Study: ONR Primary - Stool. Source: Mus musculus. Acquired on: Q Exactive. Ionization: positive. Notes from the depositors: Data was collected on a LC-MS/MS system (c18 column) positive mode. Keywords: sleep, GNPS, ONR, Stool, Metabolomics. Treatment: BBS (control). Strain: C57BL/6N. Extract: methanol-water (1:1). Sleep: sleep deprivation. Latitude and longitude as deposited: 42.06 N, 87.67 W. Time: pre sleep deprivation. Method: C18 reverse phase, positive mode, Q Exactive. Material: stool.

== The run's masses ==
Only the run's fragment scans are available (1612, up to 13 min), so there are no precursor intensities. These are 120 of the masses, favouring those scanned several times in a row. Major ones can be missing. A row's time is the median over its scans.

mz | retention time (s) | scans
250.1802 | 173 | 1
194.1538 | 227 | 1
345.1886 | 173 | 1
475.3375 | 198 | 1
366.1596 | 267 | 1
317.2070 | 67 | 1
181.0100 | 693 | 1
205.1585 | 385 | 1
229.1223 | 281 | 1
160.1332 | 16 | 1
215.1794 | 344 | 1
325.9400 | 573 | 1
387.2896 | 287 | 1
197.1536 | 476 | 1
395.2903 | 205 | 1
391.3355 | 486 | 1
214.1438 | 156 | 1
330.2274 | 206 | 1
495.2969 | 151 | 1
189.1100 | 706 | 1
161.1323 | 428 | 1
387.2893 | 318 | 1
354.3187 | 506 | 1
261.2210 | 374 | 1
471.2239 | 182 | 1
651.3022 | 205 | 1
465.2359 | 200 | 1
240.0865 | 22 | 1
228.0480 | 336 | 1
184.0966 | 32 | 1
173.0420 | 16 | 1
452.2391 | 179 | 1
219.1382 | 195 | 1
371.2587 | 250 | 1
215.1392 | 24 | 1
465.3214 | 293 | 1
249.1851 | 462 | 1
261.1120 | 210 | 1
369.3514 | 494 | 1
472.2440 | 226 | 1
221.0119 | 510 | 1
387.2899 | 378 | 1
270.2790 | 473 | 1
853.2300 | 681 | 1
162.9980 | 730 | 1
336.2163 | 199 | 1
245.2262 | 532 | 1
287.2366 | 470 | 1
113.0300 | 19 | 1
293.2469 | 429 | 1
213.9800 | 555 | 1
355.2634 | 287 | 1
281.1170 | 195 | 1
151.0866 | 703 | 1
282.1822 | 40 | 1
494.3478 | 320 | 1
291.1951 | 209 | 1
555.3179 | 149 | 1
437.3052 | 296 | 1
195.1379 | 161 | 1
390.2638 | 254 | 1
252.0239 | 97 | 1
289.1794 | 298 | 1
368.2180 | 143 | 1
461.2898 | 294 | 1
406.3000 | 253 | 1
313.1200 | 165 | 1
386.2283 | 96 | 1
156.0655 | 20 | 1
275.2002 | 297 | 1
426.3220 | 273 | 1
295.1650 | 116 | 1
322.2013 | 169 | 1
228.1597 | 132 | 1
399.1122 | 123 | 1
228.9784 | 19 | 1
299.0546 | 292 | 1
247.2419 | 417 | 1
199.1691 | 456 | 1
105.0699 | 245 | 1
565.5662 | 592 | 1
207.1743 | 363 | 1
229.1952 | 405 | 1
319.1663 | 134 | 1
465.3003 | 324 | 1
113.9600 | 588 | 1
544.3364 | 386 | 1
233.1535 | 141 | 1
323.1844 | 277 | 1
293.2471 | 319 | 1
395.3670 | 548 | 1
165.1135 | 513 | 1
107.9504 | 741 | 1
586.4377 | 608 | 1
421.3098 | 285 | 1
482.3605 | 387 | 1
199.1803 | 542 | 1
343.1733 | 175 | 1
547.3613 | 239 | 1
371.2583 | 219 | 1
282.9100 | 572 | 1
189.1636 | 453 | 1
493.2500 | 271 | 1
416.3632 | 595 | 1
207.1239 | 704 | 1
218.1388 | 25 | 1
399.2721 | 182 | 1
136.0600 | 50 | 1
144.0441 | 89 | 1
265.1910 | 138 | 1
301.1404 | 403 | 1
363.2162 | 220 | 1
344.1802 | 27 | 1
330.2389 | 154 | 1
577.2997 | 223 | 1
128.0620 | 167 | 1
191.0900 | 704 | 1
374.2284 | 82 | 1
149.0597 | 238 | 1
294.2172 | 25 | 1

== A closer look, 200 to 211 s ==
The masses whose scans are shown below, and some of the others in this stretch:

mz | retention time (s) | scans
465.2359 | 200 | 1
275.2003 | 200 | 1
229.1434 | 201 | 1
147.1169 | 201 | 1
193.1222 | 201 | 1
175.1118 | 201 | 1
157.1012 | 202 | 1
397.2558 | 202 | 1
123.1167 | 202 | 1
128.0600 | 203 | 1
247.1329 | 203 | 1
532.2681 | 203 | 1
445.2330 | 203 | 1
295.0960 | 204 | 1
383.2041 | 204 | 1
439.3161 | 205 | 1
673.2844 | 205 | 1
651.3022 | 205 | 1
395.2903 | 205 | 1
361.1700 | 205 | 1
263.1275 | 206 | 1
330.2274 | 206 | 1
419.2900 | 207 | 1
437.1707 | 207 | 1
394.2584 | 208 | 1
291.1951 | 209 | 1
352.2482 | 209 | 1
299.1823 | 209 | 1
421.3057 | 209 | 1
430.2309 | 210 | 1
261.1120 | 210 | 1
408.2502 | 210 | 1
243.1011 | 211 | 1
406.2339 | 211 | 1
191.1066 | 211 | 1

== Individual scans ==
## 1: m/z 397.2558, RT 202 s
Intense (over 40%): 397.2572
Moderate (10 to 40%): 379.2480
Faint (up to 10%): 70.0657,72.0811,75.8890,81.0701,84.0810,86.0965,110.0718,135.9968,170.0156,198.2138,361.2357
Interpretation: Precursor loses 2 H2O to 361.2357. Fragments with one fitting formula: 86.0965 C5H12N+, 84.0810 C5H10N+, 81.0701 C6H9+, 72.0811 C4H10N+, 70.0657 C4H8N+.

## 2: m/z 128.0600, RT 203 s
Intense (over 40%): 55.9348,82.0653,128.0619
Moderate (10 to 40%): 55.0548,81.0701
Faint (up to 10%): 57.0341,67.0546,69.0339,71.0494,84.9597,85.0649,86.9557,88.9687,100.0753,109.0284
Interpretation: Fragments with one fitting formula: 82.0653 C5H8N+, 71.0494 C4H7O+, 69.0339 C4H5O+, 67.0546 C5H7+, 57.0341 C3H5O+, 55.0548 C4H7+.

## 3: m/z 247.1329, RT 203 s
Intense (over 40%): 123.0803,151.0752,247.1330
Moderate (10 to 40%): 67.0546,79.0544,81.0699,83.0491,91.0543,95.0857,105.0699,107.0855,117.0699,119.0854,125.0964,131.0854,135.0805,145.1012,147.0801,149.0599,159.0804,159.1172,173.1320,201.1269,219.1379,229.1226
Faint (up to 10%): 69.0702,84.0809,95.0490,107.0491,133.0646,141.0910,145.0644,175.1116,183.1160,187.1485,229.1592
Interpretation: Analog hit: 1,2-Dihydro-alpha-santonin | CC1=C2C3OC(=O)C(C)C3CCC2(C)CCC1=O | [M+H]+ | delta -2.0157 | -H2. Ion C15H19O3+, neutral C15H18O3. The formula is firmer than the structure.
Assigned peaks: 247.1330 = precursor | 229.1226 = C15H17O2+ (loss of H2O) | 219.1379 = C14H19O2+ (loss of CO) | 201.1269 = C14H17O+ (loss of CH2O2) | 183.1160 = C14H15+ (loss of CH2O2 + H2O) | 175.1116 = C12H15O+ (loss of C3H4O2) | 173.1320 = C13H17+ (loss of C2H2O3) | 159.1172 = C12H15+ (loss of C3H4O3) | 159.0804 = C11H11O+ (loss of C4H8O2) | 151.0752 = C9H11O2+ (loss of C6H8O) | 149.0599 = C9H9O2+ (loss of C6H10O) | 147.0801 = C10H11O+ (loss of C5H8O2) | 145.1012 = C11H13+ (loss of C4H6O3) | 145.0644 = C10H9O+ (loss of C5H10O2) | 135.0805 = C9H11O+ (loss of C6H8O2) | 133.0646 = C9H9O+ (loss of C6H10O2) | 131.0854 = C10H11+ (loss of C5H8O3) | 123.0803 = C8H11O+ (loss of C7H8O2) | 119.0854 = C9H11+ (loss of C6H8O3) | 117.0699 = C9H9+ (loss of C6H10O3) | 107.0855 = C8H11+ (loss of C7H8O3) | 107.0491 = C7H7O+ (loss of C8H12O2) | 105.0699 = C8H9+ (loss of C7H10O3) | 95.0857 = C7H11+ (loss of C8H8O3) | 95.0490 = C6H7O+ (loss of C9H12O2) | 91.0543 = C7H7+ (loss of C8H12O3) | 83.0491 = C5H7O+ (loss of C10H12O2) | 81.0699 = C6H9+ (loss of C9H10O3) | 79.0544 = C6H7+ (loss of C9H12O3) | 69.0702 = C5H9+ (loss of C10H10O3) | 67.0546 = C5H7+ (loss of C10H12O3)

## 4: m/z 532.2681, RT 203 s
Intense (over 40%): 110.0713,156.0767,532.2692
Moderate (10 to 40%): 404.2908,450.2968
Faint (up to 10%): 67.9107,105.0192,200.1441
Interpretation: Fragments with one fitting formula: 156.0767 C6H10N3O2+, 110.0713 C5H8N3+. Formula candidates: C24H42N3O8S+, score 0.29.

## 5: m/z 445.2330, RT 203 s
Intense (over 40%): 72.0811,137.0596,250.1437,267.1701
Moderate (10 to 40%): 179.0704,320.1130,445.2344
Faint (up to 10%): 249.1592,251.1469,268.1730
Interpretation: [M+H]+ of C24H32N2O6; best candidate, uncertain: JBIR-94, COc1cc(CCC(=O)NCCCCNC(=O)CCc2ccc(O)c(OC)c2)ccc1O. Estimated probability 0.70. Likely class: Phenols.
Candidates for C24H32N2O6 [M+H]+, with the chance of each: JBIR-94, COc1cc(CCC(=O)NCCCCNC(=O)CCc2ccc(O)c(OC)c2)ccc1O: 0.70 | not listed: 0.30
Assigned peaks: 445.2344 = precursor | 320.1130 = C16H18NO6+ (loss of C8H15N) | 267.1701 = C14H23N2O3+ (loss of C10H10O3) | 250.1437 = C14H20NO3+ (loss of C10H13NO3) | 249.1592 = C14H21N2O2+ (loss of C10H12O4) | 179.0704 = C10H11O3+ | 137.0596 = C8H9O2+ | 72.0811 = C4H10N+

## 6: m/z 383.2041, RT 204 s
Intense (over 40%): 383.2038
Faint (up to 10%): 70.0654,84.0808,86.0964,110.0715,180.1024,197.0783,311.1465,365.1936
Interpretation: Precursor loses H2O to 365.1936. Fragments with one fitting formula: 110.0715 C5H8N3+, 86.0964 C5H12N+, 84.0808 C5H10N+, 70.0654 C4H8N+. Formula candidates: C16H27N6O5+, score 0.48.

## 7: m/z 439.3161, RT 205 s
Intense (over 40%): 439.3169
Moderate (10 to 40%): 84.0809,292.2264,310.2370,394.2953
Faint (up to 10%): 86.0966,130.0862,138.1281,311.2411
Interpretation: Tentative composition C24H43N2O5+. A better scan would help confirm this. Estimated probability 0.73.
Assigned peaks: 439.3169 = precursor | 394.2953 = C23H40NO4+ (loss of CH3NO) | 310.2370 = C18H32NO3+ (loss of C6H11NO2) | 292.2264 = C18H30NO2+ (loss of C6H13NO3) | 138.1281 = C9H16N+ | 130.0862 = C6H12NO2+ | 86.0966 = C5H12N+ | 84.0809 = C5H10N+

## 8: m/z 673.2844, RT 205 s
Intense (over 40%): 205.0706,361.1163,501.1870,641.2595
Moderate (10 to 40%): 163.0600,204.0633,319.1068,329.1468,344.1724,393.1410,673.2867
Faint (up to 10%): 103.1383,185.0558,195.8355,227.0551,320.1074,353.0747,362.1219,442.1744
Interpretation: Ion C34H42N4NaO9+, likely [M+Na]+ of C34H42N4O9; structure open. A better scan would help confirm this. Estimated probability 0.72.
Assigned peaks: 673.2867 = precursor | 641.2595 = C33H38N4NaO8+ (loss of CH4O) | 361.1163 = C19H18N2NaO4+ | 353.0747 = C16H14N2NaO6+ | 344.1724 = C20H23N3NaO+ | 319.1068 = C19H15N2O3+ | 227.0551 = C10H11O6+ | 205.0706 = C8H13O6+ | 204.0633 = C9H11NNaO3+ | 185.0558 = C7H9N2O4+

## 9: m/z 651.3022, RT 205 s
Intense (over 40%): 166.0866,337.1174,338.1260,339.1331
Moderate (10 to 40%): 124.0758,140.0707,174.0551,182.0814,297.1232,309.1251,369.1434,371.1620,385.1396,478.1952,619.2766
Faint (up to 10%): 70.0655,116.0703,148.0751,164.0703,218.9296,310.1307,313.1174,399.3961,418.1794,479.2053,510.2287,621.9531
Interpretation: Elutes with scan 8, and the two masses fit one molecule, C34H42N4O9, as [M+Na]+ there and [M+H]+ here. That would make the ion C34H43N4O9+.
Assigned peaks: 619.2766 = C33H39N4O8+ (loss of CH4O) | 510.2287 = C32H32NO5+ | 478.1952 = C23H30N2O9+• | 385.1396 = C20H21N2O6+ | 371.1620 = C23H21N3O2+• | 369.1434 = C20H21N2O5+ | 339.1331 = C19H19N2O4+ | 338.1260 = C19H18N2O4+• | 337.1174 = C19H17N2O4+ | 313.1174 = C17H17N2O4+ | 309.1251 = C21H15N3+• | 297.1232 = C17H17N2O3+ | 182.0814 = C9H12NO3+ | 174.0551 = C10H8NO2+ | 166.0866 = C9H12NO2+ | 164.0703 = C9H10NO2+ | 148.0751 = C9H10NO+ | 140.0707 = C7H10NO2+ | 124.0758 = C7H10NO+ | 116.0703 = C5H10NO2+ | 70.0655 = C4H8N+

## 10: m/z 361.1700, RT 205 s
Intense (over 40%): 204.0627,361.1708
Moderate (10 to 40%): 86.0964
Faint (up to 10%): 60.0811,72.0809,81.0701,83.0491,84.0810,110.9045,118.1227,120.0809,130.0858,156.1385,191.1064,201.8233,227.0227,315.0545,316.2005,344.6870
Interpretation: Fragments with one fitting formula: 156.1385 C9H18NO+, 120.0809 C8H10N+, 118.1227 C6H16NO+, 86.0964 C5H12N+, 84.0810 C5H10N+, 83.0491 C5H7O+, 81.0701 C6H9+, 72.0809 C4H10N+, 60.0811 C3H10N+.

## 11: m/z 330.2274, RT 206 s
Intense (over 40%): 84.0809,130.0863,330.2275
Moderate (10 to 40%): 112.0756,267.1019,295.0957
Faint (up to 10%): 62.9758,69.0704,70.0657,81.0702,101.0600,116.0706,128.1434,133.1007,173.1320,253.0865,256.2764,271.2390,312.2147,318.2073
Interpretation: Ion C17H32NO5+, likely [M+H]+ of C17H31NO5; structure open. Estimated probability 0.77.
Assigned peaks: 330.2275 = precursor | 173.1320 = C13H17+ | 133.1007 = C10H13+ | 130.0863 = C6H12NO2+ | 128.1434 = C8H18N+ | 116.0706 = C5H10NO2+ | 112.0756 = C6H10NO+ | 101.0600 = C5H9O2+ | 84.0809 = C5H10N+ | 81.0702 = C6H9+ | 70.0657 = C4H8N+ | 69.0704 = C5H9+

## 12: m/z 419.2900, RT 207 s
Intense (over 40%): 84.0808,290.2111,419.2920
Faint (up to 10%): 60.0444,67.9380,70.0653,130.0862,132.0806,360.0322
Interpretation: Formula candidates: C24H39N2O4+, score 0.86. Top candidate: [M+H]+ of C24H38N2O4. If C24H39N2O4+: assigned product ions: 290.2111 C18H28NO2+, 132.0806 C9H10N+, 130.0862 C6H12NO2+, 84.0808 C5H10N+, 70.0653 C4H8N+, 60.0444 C2H6NO+.

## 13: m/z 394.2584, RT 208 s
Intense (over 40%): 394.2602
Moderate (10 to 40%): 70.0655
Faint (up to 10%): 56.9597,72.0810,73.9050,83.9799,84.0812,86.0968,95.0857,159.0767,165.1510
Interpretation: Tentative composition C22H36NO5+. Estimated probability 0.71.
Assigned peaks: 394.2602 = precursor | 95.0857 = C7H11+ | 86.0968 = C5H12N+ | 84.0812 = C5H10N+ | 72.0810 = C4H10N+ | 70.0655 = C4H8N+

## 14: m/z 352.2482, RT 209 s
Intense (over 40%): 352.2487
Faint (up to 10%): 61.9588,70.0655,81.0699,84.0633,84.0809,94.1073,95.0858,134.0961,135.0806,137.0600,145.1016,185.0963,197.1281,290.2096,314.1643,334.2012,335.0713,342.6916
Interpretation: Composition C20H34NO4+; not identified further. A better scan would help confirm this. Estimated probability 0.93.
Assigned peaks: 352.2487 = precursor | 185.0963 = C13H13O+ | 145.1016 = C11H13+ | 137.0600 = C8H9O2+ | 135.0806 = C9H11O+ | 134.0961 = C9H12N+ | 95.0858 = C7H11+ | 84.0809 = C5H10N+ | 81.0699 = C6H9+ | 70.0655 = C4H8N+

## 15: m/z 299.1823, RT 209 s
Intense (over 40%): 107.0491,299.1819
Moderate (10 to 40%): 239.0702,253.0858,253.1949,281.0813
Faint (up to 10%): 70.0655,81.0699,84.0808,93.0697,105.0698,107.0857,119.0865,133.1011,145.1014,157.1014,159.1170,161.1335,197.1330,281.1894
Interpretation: Fragments with one fitting formula: 159.1170 C12H15+, 145.1014 C11H13+, 133.1011 C10H13+, 107.0857 C8H11+, 84.0808 C5H10N+, 70.0655 C4H8N+.

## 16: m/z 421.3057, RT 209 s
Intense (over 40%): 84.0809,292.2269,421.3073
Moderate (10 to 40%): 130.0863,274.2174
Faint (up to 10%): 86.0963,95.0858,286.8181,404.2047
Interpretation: Tentative composition C24H41N2O4+. Estimated probability 0.73.
Assigned peaks: 421.3073 = precursor | 292.2269 = C18H30NO2+ (loss of C6H11NO2) | 274.2174 = C18H28NO+ (loss of C6H13NO3) | 130.0863 = C6H12NO2+ | 95.0858 = C7H11+ | 86.0963 = C5H12N+ | 84.0809 = C5H10N+

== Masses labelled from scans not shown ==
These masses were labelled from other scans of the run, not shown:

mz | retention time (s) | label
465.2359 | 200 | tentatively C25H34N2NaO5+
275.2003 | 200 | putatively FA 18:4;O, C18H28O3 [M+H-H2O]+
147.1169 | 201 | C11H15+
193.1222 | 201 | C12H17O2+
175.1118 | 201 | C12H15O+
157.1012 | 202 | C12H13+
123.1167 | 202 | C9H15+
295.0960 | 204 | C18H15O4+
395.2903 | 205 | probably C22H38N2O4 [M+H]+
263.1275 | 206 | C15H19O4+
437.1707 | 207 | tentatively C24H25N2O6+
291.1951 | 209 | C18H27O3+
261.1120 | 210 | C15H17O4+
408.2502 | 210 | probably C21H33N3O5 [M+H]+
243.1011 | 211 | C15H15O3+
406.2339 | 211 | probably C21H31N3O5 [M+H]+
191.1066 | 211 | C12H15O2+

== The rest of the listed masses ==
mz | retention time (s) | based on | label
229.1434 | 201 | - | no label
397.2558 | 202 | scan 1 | no label
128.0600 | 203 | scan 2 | no label
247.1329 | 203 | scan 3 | probably C15H18O3 [M+H]+
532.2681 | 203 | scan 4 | no label
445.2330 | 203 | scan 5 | tentatively JBIR-94, C24H32N2O6 [M+H]+
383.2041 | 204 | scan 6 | no label
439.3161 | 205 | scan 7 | tentatively C24H43N2O5+
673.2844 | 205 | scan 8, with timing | probably [M+Na]+ of the molecule that gives 651.3022 (C34H42N4O9)
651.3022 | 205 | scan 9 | probably C34H42N4O9 [M+H]+
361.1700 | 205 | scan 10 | no label
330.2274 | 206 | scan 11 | probably C17H31NO5 [M+H]+
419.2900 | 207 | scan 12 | no label
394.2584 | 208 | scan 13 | tentatively C22H36NO5+
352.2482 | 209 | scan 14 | probably C20H34NO4+
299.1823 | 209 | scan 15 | no label
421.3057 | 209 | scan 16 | tentatively C24H41N2O4+
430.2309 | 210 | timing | probably [M+Na]+ of the molecule that gives 408.2502 (C21H33N3O5)

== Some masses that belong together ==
- At 205 s, 2 masses probably come from one molecule, C34H42N4O9: 651.3022 [M+H]+ and 673.2844 [M+Na]+.
- At 210 s, 2 masses probably come from one molecule, C21H33N3O5: 408.2502 [M+H]+ and 430.2309 [M+Na]+.